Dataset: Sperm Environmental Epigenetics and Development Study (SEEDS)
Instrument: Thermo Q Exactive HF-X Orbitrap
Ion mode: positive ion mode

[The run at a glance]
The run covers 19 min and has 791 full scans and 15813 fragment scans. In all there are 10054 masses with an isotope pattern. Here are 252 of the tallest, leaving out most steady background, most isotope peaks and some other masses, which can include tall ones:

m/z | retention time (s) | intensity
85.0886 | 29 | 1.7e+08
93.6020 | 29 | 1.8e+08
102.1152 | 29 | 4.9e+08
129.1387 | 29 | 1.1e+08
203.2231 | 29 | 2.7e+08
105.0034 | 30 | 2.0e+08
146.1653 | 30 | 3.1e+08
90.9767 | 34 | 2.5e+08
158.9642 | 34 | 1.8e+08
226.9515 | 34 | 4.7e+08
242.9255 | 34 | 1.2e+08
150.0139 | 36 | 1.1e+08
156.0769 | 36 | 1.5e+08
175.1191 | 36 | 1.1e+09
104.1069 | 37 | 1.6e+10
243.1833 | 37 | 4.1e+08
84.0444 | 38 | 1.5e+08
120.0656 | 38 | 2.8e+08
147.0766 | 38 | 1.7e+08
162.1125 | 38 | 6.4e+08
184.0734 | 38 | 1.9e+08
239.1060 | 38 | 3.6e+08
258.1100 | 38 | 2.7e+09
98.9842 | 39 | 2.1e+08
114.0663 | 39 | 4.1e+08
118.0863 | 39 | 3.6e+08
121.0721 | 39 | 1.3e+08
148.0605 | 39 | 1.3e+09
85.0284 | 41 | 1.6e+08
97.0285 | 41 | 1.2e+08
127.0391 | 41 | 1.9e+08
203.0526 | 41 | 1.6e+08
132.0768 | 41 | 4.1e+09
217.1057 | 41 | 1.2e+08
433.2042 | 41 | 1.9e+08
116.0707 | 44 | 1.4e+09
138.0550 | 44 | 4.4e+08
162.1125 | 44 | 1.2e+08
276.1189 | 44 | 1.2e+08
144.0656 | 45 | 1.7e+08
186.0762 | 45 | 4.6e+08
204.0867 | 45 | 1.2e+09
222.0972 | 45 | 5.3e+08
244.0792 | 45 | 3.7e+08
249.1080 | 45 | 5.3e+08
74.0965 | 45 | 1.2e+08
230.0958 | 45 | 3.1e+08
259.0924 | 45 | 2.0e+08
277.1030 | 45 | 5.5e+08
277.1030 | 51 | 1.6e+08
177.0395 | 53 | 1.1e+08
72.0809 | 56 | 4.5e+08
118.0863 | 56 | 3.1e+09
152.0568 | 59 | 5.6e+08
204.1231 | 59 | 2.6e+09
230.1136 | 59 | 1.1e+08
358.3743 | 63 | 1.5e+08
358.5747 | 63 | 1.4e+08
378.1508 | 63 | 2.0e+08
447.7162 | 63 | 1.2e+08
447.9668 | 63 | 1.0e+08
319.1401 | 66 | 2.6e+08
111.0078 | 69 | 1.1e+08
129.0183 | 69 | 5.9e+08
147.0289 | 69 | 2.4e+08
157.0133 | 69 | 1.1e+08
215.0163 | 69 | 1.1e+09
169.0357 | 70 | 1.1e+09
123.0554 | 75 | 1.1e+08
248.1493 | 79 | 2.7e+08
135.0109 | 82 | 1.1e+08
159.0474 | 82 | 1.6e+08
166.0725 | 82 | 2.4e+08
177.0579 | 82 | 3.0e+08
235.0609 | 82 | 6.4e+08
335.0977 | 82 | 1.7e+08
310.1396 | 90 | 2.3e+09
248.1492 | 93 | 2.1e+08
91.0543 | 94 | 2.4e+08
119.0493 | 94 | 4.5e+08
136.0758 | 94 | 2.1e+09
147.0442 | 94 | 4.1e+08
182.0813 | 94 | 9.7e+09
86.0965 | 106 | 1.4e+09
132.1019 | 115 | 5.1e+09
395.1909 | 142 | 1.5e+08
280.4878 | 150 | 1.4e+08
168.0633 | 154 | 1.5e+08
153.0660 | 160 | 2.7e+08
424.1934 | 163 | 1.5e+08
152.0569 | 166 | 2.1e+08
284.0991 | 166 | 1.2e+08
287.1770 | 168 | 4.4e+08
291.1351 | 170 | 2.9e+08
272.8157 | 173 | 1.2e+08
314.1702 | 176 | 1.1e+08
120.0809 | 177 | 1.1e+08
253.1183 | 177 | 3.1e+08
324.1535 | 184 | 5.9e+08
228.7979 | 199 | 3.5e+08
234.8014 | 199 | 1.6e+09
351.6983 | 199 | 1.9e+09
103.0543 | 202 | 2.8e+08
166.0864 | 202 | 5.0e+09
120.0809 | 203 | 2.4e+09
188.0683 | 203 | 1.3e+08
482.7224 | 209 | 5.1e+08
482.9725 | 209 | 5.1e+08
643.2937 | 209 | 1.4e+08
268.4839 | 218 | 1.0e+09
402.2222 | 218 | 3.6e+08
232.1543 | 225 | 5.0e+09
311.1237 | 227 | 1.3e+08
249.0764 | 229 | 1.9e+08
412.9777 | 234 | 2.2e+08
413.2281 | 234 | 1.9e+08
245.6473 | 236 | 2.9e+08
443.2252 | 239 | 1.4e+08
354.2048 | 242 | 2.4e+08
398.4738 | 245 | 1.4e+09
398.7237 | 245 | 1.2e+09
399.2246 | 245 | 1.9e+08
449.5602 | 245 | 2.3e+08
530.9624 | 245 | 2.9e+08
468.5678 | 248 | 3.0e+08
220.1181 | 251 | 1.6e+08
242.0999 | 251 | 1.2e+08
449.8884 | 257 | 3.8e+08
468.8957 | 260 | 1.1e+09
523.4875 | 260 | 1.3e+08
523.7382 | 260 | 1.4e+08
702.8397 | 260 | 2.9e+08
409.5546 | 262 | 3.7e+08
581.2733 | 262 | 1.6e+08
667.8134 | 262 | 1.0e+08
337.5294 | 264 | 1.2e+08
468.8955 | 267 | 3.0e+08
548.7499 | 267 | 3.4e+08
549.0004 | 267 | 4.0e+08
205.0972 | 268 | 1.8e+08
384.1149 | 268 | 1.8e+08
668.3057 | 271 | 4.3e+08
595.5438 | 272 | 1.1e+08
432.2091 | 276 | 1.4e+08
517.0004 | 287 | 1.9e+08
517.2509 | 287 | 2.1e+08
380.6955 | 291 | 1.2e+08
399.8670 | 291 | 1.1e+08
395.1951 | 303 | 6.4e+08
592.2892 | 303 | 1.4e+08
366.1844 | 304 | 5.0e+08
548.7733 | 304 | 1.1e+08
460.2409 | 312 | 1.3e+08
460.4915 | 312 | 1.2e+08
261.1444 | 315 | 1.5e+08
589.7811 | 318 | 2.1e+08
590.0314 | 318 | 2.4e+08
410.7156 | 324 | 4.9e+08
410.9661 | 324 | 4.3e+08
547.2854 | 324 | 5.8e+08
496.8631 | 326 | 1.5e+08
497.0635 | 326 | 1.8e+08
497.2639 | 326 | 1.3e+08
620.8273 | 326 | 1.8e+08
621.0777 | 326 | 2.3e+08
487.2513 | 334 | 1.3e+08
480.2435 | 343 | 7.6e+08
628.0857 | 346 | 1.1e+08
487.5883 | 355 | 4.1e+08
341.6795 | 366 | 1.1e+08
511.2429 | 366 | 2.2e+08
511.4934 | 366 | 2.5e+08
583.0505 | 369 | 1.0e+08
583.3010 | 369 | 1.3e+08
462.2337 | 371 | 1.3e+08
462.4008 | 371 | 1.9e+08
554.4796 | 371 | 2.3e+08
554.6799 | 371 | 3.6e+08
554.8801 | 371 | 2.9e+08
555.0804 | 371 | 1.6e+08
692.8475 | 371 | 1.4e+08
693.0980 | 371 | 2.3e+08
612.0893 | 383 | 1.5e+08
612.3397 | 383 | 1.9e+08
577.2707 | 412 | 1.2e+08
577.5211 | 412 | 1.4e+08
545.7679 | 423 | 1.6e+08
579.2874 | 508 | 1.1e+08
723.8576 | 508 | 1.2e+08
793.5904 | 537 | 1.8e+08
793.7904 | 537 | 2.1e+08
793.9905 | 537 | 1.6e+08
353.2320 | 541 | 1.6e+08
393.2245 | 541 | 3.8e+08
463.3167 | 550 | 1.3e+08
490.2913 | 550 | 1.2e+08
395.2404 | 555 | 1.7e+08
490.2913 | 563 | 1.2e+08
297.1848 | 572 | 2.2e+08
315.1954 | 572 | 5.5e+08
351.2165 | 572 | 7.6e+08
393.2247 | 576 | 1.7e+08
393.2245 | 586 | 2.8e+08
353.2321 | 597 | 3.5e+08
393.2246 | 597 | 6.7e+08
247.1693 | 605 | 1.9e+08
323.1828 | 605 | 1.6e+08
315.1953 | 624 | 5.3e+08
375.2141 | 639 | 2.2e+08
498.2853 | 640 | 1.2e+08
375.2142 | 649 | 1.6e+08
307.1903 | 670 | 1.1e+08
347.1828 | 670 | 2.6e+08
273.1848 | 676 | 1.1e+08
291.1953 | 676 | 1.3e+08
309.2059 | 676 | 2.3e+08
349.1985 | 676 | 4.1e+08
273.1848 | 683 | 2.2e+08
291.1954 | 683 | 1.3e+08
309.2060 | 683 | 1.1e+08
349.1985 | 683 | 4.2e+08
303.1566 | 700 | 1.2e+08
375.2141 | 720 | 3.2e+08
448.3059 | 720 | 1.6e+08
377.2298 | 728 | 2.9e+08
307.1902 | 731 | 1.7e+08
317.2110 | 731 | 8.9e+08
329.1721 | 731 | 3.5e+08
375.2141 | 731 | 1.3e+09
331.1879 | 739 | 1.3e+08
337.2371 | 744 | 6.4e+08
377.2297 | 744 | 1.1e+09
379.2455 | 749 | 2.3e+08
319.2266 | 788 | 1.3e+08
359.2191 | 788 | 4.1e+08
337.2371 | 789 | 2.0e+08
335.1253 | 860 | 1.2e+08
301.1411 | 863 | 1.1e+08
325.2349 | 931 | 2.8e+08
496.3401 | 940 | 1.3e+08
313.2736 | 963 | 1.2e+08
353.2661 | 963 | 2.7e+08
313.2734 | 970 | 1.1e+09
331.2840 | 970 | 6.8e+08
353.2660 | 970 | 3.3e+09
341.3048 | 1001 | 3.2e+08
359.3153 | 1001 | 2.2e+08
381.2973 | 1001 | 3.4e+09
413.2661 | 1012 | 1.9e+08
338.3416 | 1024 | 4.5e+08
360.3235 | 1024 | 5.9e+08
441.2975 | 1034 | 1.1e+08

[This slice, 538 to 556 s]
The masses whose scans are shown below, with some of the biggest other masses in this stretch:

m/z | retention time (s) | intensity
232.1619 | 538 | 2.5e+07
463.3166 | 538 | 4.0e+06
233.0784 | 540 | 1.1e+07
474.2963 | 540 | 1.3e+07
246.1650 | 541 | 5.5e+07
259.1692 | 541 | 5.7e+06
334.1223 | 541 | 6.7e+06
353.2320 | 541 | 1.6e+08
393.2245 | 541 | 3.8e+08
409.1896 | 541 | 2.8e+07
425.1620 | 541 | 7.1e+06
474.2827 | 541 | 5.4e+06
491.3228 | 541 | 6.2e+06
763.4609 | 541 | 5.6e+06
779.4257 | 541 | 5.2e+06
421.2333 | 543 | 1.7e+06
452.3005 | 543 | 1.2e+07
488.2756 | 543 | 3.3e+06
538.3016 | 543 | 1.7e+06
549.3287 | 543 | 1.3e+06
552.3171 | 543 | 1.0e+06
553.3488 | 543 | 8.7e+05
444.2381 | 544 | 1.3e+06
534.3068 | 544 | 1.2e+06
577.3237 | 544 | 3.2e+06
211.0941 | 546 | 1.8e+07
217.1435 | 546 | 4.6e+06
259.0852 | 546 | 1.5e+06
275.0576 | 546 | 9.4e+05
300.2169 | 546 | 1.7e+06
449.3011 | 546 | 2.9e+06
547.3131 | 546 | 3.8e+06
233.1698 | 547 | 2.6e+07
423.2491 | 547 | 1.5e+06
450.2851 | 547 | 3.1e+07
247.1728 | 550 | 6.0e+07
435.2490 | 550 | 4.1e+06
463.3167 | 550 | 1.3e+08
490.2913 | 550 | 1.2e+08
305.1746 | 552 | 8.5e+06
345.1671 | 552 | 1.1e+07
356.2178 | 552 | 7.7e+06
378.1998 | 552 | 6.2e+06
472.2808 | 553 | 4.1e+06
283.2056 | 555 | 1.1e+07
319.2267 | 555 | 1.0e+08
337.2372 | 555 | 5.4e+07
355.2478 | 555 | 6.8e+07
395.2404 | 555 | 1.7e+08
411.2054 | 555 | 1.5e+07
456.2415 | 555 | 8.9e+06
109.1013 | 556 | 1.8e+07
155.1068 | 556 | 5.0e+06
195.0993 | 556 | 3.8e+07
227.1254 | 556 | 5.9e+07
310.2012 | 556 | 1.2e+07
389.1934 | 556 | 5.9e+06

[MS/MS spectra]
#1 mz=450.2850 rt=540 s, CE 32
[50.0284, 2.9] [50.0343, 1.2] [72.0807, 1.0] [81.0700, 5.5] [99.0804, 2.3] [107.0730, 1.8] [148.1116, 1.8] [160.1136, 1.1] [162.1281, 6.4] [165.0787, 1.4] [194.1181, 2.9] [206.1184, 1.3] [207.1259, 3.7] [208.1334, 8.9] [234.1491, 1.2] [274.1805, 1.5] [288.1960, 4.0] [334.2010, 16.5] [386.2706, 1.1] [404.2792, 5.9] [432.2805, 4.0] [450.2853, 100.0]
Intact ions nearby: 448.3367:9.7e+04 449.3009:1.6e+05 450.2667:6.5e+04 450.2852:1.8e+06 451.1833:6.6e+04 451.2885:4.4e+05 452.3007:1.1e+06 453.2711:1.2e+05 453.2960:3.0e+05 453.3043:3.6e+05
The ion is C25H40NO6+. (p = 0.96).
Annotated peaks: 450.2853: C25H40NO6+ precursor | 404.2792: C24H38NO4+ loss of CH2O2 | 386.2706: C24H36NO3+ loss of CH2O2 + H2O | 334.2010: C19H28NO4+ | 288.1960: C18H26NO2+ | 274.1805: C17H24NO2+ | 234.1491: C14H20NO2+ | 208.1334: C12H18NO2+ | 207.1259: C12H17NO2+• | 206.1184: C12H16NO2+ | 194.1181: C11H16NO2+ | 162.1281: C11H16N+ | 148.1116: C10H14N+ | 107.0730: C7H9N+• | 99.0804: C6H11O+ | 81.0700: C6H9+ | 72.0807: C4H10N+

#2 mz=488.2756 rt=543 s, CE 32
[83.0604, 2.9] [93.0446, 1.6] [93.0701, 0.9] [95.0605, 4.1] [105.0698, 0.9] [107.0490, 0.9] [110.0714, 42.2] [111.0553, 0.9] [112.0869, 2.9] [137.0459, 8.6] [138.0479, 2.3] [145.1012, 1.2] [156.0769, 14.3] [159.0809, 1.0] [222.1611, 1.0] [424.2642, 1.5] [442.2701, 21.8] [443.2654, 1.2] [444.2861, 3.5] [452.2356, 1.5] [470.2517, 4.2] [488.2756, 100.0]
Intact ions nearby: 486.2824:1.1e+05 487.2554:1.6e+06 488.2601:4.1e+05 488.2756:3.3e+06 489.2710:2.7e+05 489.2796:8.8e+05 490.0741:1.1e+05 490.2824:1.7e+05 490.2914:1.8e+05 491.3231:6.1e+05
Best formula C26H37N3O6 as [M+H]+; not identified further.
Annotated peaks: 488.2756: C26H38N3O6+ precursor | 444.2861: C25H38N3O4+ loss of CO2 | 442.2701: C25H36N3O4+ loss of CH2O2 | 156.0769: C6H10N3O2+ | 112.0869: C5H10N3+ | 110.0714: C5H8N3+ | 95.0605: C5H7N2+ | 83.0604: C4H7N2+

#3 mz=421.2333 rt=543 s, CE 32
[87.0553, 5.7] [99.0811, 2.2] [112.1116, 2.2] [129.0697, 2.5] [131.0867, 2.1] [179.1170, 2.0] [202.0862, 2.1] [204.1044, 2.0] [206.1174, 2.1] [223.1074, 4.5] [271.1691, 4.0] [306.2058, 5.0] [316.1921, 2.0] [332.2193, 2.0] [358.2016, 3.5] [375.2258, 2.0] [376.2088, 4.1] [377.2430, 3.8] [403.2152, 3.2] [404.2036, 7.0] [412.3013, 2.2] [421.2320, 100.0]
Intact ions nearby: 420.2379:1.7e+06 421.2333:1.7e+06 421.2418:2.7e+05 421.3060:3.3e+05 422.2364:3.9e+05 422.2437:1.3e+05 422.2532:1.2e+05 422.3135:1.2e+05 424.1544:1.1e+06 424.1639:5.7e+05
Tentative composition C22H33N2O6+. (p = 0.59).
Annotated peaks: 421.2320: C22H33N2O6+ precursor | 377.2430: C21H33N2O4+ loss of CO2 | 358.2016: C21H28NO4+ loss of CH5NO2 | 316.1921: C19H26NO3+ | 306.2058: C18H28NO3+ | 271.1691: C18H23O2+ | 223.1074: C11H15N2O3+ | 206.1174: C12H16NO2+ | 202.0862: C12H12NO2+ | 129.0697: C10H9+ | 112.1116: C7H14N+ | 99.0811: C6H11O+ | 87.0553: C3H7N2O+

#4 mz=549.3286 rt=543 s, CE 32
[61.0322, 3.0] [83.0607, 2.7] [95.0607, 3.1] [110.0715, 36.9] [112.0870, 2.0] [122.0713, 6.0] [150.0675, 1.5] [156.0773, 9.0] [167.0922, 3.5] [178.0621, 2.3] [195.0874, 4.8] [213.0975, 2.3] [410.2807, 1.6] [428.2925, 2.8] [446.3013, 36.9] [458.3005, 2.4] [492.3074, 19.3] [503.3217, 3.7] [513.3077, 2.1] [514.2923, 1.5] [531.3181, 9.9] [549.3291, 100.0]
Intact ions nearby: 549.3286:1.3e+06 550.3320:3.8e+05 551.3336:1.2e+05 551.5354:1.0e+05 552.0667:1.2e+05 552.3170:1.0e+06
Precursor loses H2O to 531.3181. Ranked ion formulas (unconfirmed): C28H45N4O7+ 0.70. The first would be C28H44N4O7 as [M+H]+. If C28H45N4O7+: assigned product ions: 531.3181 C28H43N4O6+, 514.2923 C28H40N3O6+, 513.3077 C28H41N4O5+, 503.3217 C27H43N4O5+, 492.3074 C26H42N3O6+, 458.3005 C26H40N3O4+, 446.3013 C25H40N3O4+, 410.2807 C25H36N3O2+, 178.0621 C8H8N3O2+, 156.0773 C6H10N3O2+, 122.0713 C6H8N3+, 112.0870 C5H10N3+, 110.0715 C5H8N3+, 95.0607 C5H7N2+, 83.0607 C4H7N2+.

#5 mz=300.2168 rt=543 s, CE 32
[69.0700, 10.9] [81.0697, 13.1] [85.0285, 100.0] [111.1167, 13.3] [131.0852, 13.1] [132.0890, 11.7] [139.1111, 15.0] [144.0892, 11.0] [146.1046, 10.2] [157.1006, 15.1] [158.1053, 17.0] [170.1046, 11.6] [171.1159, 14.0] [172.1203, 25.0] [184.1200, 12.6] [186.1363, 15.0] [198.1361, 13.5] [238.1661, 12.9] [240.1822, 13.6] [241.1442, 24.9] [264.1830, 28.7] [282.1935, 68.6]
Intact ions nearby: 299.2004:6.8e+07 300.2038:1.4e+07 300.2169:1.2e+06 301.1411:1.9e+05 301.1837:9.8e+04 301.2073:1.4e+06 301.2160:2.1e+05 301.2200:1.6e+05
Tentative composition C16H30NO4+. The spectrum may be mixed.

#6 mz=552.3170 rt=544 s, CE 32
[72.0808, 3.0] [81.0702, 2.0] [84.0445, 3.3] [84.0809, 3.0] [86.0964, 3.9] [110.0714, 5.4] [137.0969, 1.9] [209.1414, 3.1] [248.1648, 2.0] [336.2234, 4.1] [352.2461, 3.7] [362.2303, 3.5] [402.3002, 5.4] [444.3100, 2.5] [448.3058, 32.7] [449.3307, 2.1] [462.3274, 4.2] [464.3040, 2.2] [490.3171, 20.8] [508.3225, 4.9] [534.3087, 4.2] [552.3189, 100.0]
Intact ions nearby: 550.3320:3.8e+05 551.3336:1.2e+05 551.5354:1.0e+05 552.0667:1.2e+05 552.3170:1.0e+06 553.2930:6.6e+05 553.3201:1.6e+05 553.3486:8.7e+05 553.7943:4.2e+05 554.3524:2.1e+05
Low-mass fragments fit 110.0714 C5H8N3+, 86.0964 C5H12N+, 84.0809 C5H10N+, 84.0445 C4H6NO+, 81.0702 C6H9+, 72.0808 C4H10N+. Commonly read as 110.0714 (histidine immonium), though other structures fit. Ranked ion formulas (unconfirmed): C30H42N5O5+ 0.11.

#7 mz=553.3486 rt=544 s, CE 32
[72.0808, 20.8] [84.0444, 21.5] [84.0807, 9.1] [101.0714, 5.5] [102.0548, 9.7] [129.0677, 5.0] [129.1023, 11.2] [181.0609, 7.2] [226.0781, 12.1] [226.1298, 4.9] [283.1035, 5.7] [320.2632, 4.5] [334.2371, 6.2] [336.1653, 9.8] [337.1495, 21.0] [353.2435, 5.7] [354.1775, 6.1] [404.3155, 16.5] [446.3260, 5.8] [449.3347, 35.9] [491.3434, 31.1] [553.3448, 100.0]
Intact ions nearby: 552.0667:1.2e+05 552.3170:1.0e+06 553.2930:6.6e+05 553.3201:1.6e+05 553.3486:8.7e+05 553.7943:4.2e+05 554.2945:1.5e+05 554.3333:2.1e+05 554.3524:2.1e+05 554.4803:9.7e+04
Low-mass fragments fit 129.1023 C6H13N2O+, 102.0548 C4H8NO2+, 101.0714 C4H9N2O+, 84.0807 C5H10N+, 84.0444 C4H6NO+, 72.0808 C4H10N+. Commonly read as 84.0807 (lysine or pipecolate immonium), 84.0444 (glutamate or glutamine fragment), though other structures fit. The spectrum may be mixed.

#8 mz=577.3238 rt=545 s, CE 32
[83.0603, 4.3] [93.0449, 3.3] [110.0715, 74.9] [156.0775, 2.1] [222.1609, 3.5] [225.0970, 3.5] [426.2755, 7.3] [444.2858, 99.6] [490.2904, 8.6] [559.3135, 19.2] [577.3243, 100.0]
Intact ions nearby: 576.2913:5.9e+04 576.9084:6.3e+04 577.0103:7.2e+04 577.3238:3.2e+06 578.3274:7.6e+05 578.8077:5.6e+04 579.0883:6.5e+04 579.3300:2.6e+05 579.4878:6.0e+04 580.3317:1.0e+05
Precursor loses H2O to 559.3135. Ranked ion formulas (unconfirmed): C29H45N4O8+ 0.73. The first would be C29H44N4O8 as [M+H]+. If C29H45N4O8+: fragments: 559.3135 C29H43N4O7+, 490.2904 C26H40N3O6+, 444.2858 C25H38N3O4+, 426.2755 C25H36N3O3+, 110.0715 C5H8N3+, 83.0603 C4H7N2+.

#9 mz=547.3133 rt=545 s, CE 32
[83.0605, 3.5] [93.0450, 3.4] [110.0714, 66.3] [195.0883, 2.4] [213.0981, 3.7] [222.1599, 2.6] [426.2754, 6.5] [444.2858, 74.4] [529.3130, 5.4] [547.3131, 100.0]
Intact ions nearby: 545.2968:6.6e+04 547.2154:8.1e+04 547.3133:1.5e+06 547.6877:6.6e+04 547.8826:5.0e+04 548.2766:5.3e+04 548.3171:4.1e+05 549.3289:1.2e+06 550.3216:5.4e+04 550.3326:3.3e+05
The ion is C28H43N4O7+. (p = 0.96). Likely class: Carboxylic acids and derivatives. This scan alone may not settle the call.
Annotated peaks: 547.3131: C28H43N4O7+ precursor | 444.2858: C25H38N3O4+ | 426.2754: C25H36N3O3+ | 110.0714: C5H8N3+ | 93.0450: C5H5N2+ | 83.0605: C4H7N2+

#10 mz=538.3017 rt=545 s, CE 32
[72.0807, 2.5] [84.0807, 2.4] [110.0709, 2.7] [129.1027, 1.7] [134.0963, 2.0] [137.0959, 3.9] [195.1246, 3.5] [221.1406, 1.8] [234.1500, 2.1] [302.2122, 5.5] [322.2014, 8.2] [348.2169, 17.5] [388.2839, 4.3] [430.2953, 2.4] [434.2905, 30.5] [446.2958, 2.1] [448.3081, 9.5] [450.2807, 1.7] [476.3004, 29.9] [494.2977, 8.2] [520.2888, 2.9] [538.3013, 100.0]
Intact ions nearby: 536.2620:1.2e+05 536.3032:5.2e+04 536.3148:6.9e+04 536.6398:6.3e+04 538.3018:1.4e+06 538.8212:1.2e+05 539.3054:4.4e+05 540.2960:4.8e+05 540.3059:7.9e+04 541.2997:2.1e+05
Low-mass fragments fit 137.0959 C9H13O+, 134.0963 C9H12N+, 129.1027 C6H13N2O+, 110.0709 C5H8N3+, 84.0807 C5H10N+, 72.0807 C4H10N+.

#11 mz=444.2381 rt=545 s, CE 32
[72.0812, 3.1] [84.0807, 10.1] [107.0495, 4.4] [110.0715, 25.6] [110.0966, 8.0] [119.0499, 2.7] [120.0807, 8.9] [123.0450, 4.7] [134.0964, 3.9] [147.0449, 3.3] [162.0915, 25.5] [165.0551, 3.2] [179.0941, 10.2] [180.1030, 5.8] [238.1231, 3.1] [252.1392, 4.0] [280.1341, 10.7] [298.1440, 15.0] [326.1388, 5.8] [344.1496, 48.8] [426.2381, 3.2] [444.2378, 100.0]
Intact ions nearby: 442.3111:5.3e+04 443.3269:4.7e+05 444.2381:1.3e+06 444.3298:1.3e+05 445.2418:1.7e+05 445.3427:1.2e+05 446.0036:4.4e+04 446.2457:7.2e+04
Low-mass fragments fit 134.0964 C9H12N+, 120.0807 C8H10N+, 110.0966 C7H12N+, 110.0715 C5H8N3+, 107.0495 C7H7O+, 84.0807 C5H10N+, 72.0812 C4H10N+. Commonly read as 120.0807 (phenylalanine immonium), 110.0715 (histidine immonium), 84.0807 (lysine or pipecolate immonium), though other structures fit.

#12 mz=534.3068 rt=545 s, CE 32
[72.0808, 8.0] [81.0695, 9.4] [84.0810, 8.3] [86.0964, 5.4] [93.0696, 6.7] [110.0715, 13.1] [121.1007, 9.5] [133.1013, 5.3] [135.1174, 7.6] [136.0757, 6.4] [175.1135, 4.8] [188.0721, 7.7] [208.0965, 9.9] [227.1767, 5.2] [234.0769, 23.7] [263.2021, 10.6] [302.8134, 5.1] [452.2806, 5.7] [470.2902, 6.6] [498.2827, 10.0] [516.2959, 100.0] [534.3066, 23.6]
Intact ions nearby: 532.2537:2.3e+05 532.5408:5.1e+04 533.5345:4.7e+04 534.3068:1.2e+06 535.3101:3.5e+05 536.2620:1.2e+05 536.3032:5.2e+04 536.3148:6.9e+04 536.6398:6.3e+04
C29H44NO8+; most likely C29H43NO8 as [M+H]+. No structure assigned. (p = 0.78).
Annotated peaks: 534.3066: C29H44NO8+ precursor | 516.2959: C29H42NO7+ loss of H2O | 470.2902: C28H40NO5+ loss of CH2O2 + H2O | 452.2806: C28H38NO4+ | 234.0769: C12H12NO4+ | 208.0965: C11H14NO3+ | 136.0757: C8H10NO+ | 135.1174: C10H15+ | 133.1013: C10H13+ | 121.1007: C9H13+ | 93.0696: C7H9+ | 86.0964: C5H12N+ | 84.0810: C5H10N+ | 81.0695: C6H9+ | 72.0808: C4H10N+

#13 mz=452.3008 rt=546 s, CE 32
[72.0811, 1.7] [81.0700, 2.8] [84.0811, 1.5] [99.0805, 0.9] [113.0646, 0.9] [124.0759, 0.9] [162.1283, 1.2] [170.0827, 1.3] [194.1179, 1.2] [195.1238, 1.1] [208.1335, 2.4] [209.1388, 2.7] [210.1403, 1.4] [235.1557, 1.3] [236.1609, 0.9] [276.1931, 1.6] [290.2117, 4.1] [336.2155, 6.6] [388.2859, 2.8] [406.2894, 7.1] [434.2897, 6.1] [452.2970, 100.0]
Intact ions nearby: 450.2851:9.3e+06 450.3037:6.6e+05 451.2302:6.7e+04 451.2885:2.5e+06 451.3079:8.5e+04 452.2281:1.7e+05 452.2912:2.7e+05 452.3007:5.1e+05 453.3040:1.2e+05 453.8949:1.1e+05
Precursor loses H2O to 434.2897, CH2O2 + H2O to 388.2859. Low-mass fragments fit 162.1283 C11H16N+, 124.0759 C7H10NO+, 99.0805 C6H11O+, 84.0811 C5H10N+, 81.0700 C6H9+, 72.0811 C4H10N+. Commonly read as 84.0811 (lysine or pipecolate immonium), though other structures fit.

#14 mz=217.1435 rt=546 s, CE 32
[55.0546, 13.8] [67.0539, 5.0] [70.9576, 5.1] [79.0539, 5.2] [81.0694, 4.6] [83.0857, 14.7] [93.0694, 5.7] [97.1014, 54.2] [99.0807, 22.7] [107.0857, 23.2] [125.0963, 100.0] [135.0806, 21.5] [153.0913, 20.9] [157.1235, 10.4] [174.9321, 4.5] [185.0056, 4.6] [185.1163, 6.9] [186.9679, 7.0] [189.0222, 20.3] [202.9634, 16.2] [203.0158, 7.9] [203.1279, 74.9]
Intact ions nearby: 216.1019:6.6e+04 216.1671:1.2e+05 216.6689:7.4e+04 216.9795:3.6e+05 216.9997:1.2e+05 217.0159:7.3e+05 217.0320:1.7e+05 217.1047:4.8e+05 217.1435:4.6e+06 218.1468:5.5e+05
[M+H]+ of C11H20O4; best candidate, uncertain: Dimethyl azelate, COC(=O)CCCCCCCC(=O)OC. (p = 0.60). Likely class: Fatty Acyls.
Annotated peaks: 203.1279: C10H19O4+ loss of CH2 | 157.1235: C9H17O2+ loss of C2H4O2 | 153.0913: C9H13O2+ | 135.0806: C9H11O+ | 125.0963: C8H13O+ loss of C3H8O3 | 107.0857: C8H11+ | 99.0807: C6H11O+ | 97.1014: C7H13+ | 93.0694: C7H9+ | 83.0857: C6H11+ | 81.0694: C6H9+ | 79.0539: C6H7+ | 67.0539: C5H7+ | 55.0546: C4H7+
Structure candidates for C11H20O4 [M+H]+, most likely first: Dimethyl azelate, COC(=O)CCCCCCCC(=O)OC (60%) | 10-Methoxy-10-oxodecanoic acid, COC(=O)CCCCCCCCC(=O)O (4%) | something else (36%)

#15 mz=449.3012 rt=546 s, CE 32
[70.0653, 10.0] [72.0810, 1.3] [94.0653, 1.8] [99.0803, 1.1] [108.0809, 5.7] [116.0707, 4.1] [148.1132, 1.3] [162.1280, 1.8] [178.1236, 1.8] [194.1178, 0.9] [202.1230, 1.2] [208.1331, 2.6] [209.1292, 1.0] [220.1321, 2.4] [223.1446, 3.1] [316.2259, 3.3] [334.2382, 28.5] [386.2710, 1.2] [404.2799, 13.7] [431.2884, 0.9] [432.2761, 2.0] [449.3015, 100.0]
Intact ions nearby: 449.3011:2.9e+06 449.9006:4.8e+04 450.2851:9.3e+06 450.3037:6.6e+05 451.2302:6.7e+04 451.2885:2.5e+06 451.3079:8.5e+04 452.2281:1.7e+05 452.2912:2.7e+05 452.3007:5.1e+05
Tentative composition C25H41N2O5+. (p = 0.89).
Annotated peaks: 449.3015: C25H41N2O5+ precursor | 432.2761: C25H38NO5+ loss of NH3 | 404.2799: C24H38NO4+ loss of CH3NO | 334.2382: C20H32NO3+ | 223.1446: C12H19N2O2+ | 208.1331: C12H18NO2+ | 202.1230: C13H16NO+ | 178.1236: C11H16NO+ | 162.1280: C11H16N+ | 148.1132: C10H14N+ | 116.0707: C5H10NO2+ | 108.0809: C7H10N+ | 94.0653: C6H8N+ | 72.0810: C4H10N+ | 70.0653: C4H8N+

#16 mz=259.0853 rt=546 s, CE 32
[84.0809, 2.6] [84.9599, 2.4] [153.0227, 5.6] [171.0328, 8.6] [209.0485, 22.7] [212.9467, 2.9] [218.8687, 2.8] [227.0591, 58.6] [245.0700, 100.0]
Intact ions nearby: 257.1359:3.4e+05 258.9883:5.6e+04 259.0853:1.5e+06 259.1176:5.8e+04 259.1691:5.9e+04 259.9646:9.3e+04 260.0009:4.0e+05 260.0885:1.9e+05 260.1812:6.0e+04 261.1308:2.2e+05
Reads as metal adduct ion. (p = 0.89)

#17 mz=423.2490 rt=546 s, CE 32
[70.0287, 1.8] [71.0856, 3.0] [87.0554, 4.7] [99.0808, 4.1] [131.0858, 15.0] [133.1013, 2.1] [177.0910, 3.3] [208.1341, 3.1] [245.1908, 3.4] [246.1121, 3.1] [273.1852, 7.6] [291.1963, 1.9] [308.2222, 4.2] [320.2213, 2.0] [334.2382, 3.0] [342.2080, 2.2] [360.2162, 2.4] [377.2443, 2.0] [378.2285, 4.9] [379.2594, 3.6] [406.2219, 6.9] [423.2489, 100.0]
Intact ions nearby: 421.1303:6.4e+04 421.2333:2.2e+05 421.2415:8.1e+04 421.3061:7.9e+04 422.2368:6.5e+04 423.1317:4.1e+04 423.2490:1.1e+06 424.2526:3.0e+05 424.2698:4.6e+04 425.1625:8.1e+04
C22H35N2O6+; most likely C22H34N2O6 as [M+H]+. No structure assigned. (p = 0.96).
Annotated peaks: 423.2489: C22H35N2O6+ precursor | 406.2219: C22H32NO6+ loss of NH3 | 379.2594: C21H35N2O4+ loss of CO2 | 378.2285: C21H32NO5+ loss of CH3NO | 377.2443: C21H33N2O4+ loss of CH2O2 | 360.2162: C21H30NO4+ loss of CH5NO2 | 342.2080: C21H28NO3+ | 334.2382: C20H32NO3+ loss of C2H3NO3 | 320.2213: C19H30NO3+ | 308.2222: C18H30NO3+ | 291.1963: C18H27O3+ | 273.1852: C18H25O2+ | 246.1121: C14H16NO3+ | 245.1908: C17H25O+ | 208.1341: C12H18NO2+ | 177.0910: C11H13O2+ | 133.1013: C10H13+ | 131.0858: C10H11+ | 99.0808: C6H11O+ | 87.0554: C3H7N2O+ | 71.0856: C5H11+ | 70.0287: C3H4NO+

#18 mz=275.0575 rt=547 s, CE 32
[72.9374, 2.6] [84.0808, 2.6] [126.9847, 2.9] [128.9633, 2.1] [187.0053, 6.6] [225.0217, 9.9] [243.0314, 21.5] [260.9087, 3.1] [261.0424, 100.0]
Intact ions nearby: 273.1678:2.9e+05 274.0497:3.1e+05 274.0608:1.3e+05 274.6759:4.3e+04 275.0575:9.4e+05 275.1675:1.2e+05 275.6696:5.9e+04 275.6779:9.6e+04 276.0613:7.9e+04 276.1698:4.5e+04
Precursor loses CH4O to 243.0314. Ranked ion formulas (unconfirmed): C14H12ClN2O2+ 0.24.

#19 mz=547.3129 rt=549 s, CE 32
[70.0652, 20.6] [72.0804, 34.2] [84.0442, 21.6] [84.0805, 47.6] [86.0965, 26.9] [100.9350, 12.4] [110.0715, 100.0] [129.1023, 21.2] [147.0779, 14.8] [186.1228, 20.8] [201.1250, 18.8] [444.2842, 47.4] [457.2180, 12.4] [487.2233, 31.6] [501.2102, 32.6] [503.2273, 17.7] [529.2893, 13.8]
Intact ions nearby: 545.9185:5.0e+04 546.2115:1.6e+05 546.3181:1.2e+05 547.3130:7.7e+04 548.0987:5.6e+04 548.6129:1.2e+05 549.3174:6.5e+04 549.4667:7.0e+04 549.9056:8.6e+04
The ion is C28H43N4O7+. (p = 0.97). Likely class: Carboxylic acids and derivatives. This scan alone may not settle the call.
Annotated peaks: 444.2842: C22H40N2O7+• | 129.1023: C6H13N2O+ | 110.0715: C5H8N3+ | 86.0965: C5H12N+ | 84.0805: C5H10N+ | 84.0442: C4H6NO+ | 72.0804: C4H10N+ | 70.0652: C4H8N+

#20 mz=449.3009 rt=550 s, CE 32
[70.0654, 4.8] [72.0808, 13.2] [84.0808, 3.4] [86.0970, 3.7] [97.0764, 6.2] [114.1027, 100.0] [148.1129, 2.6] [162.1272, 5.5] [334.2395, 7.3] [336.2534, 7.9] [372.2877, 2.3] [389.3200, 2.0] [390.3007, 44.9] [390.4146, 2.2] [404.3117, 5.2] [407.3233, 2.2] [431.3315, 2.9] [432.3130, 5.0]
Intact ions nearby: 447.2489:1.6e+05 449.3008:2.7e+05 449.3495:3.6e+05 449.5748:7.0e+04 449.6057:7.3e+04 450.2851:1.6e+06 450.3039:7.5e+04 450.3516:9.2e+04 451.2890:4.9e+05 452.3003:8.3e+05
Tentative composition C25H41N2O5+. This scan alone may not settle the call. The spectrum may be mixed.

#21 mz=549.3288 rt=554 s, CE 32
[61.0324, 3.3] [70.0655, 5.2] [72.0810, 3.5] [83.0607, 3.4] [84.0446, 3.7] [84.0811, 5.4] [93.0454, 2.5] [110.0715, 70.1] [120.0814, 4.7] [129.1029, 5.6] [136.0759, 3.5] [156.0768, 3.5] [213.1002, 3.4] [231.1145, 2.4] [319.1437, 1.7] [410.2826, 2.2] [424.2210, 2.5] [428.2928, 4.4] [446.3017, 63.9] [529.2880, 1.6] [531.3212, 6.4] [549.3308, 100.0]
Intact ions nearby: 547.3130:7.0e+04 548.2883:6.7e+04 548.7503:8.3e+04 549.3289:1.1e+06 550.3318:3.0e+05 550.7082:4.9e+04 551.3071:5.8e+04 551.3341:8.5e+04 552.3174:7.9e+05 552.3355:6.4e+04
Low-mass fragments fit 156.0768 C6H10N3O2+, 136.0759 C8H10NO+, 129.1029 C6H13N2O+, 120.0814 C8H10N+, 110.0715 C5H8N3+, 84.0811 C5H10N+, 84.0446 C4H6NO+, 70.0655 C4H8N+. Commonly read as 110.0715 (histidine immonium), though other structures fit.

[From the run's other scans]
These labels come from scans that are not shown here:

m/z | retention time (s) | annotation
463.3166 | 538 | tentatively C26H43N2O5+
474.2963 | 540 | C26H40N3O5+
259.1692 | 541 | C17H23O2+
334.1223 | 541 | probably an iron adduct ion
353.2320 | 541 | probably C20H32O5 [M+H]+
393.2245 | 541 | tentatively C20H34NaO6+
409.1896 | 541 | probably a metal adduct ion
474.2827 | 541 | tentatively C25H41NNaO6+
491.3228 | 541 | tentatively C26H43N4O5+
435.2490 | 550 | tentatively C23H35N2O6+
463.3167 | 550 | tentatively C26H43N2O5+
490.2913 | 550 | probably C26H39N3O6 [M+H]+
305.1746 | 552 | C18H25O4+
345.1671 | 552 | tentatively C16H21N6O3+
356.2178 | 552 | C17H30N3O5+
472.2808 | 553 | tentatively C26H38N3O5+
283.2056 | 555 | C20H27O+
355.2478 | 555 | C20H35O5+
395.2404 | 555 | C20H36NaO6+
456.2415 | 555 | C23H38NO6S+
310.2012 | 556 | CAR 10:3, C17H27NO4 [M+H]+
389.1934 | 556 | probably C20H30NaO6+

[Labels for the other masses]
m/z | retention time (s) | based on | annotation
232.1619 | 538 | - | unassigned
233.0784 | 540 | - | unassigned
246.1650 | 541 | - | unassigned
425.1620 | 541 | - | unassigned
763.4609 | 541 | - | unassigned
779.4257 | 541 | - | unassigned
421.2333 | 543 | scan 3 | tentatively C22H33N2O6+
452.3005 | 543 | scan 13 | unassigned
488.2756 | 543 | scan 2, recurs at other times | probably C26H37N3O6 [M+H]+ (perhaps background, or a peak's tail)
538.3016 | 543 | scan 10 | unassigned
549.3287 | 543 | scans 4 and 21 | unassigned
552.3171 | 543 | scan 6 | unassigned
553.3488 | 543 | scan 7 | unassigned
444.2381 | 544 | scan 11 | unassigned
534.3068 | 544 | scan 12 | probably C29H43NO8 [M+H]+
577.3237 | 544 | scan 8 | unassigned
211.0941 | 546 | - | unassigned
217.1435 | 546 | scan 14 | tentatively Dimethyl azelate, C11H20O4 [M+H]+
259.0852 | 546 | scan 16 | probably a metal adduct ion
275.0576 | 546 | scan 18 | unassigned
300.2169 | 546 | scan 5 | tentatively C16H30NO4+ (the spectrum may be mixed)
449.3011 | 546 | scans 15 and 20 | tentatively C25H41N2O5+
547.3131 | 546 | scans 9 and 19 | probably C28H43N4O7+
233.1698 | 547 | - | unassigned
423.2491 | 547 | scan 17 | probably C22H34N2O6 [M+H]+
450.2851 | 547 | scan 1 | C25H40NO6+
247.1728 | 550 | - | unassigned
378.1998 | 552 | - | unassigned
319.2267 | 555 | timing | probably [M+H-2H2O]+ of the molecule that gives 355.2478 (C20H34O5)
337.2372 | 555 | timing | probably [M+H-H2O]+ of the molecule that gives 355.2478 (C20H34O5)
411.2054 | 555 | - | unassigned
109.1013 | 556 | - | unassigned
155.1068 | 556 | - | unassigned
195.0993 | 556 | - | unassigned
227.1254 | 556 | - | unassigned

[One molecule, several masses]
- At 555 s, 3 masses probably come from one molecule, C20H34O5: 355.2478 [M+H]+, 337.2372 [M+H-H2O]+ and 319.2267 [M+H-2H2O]+.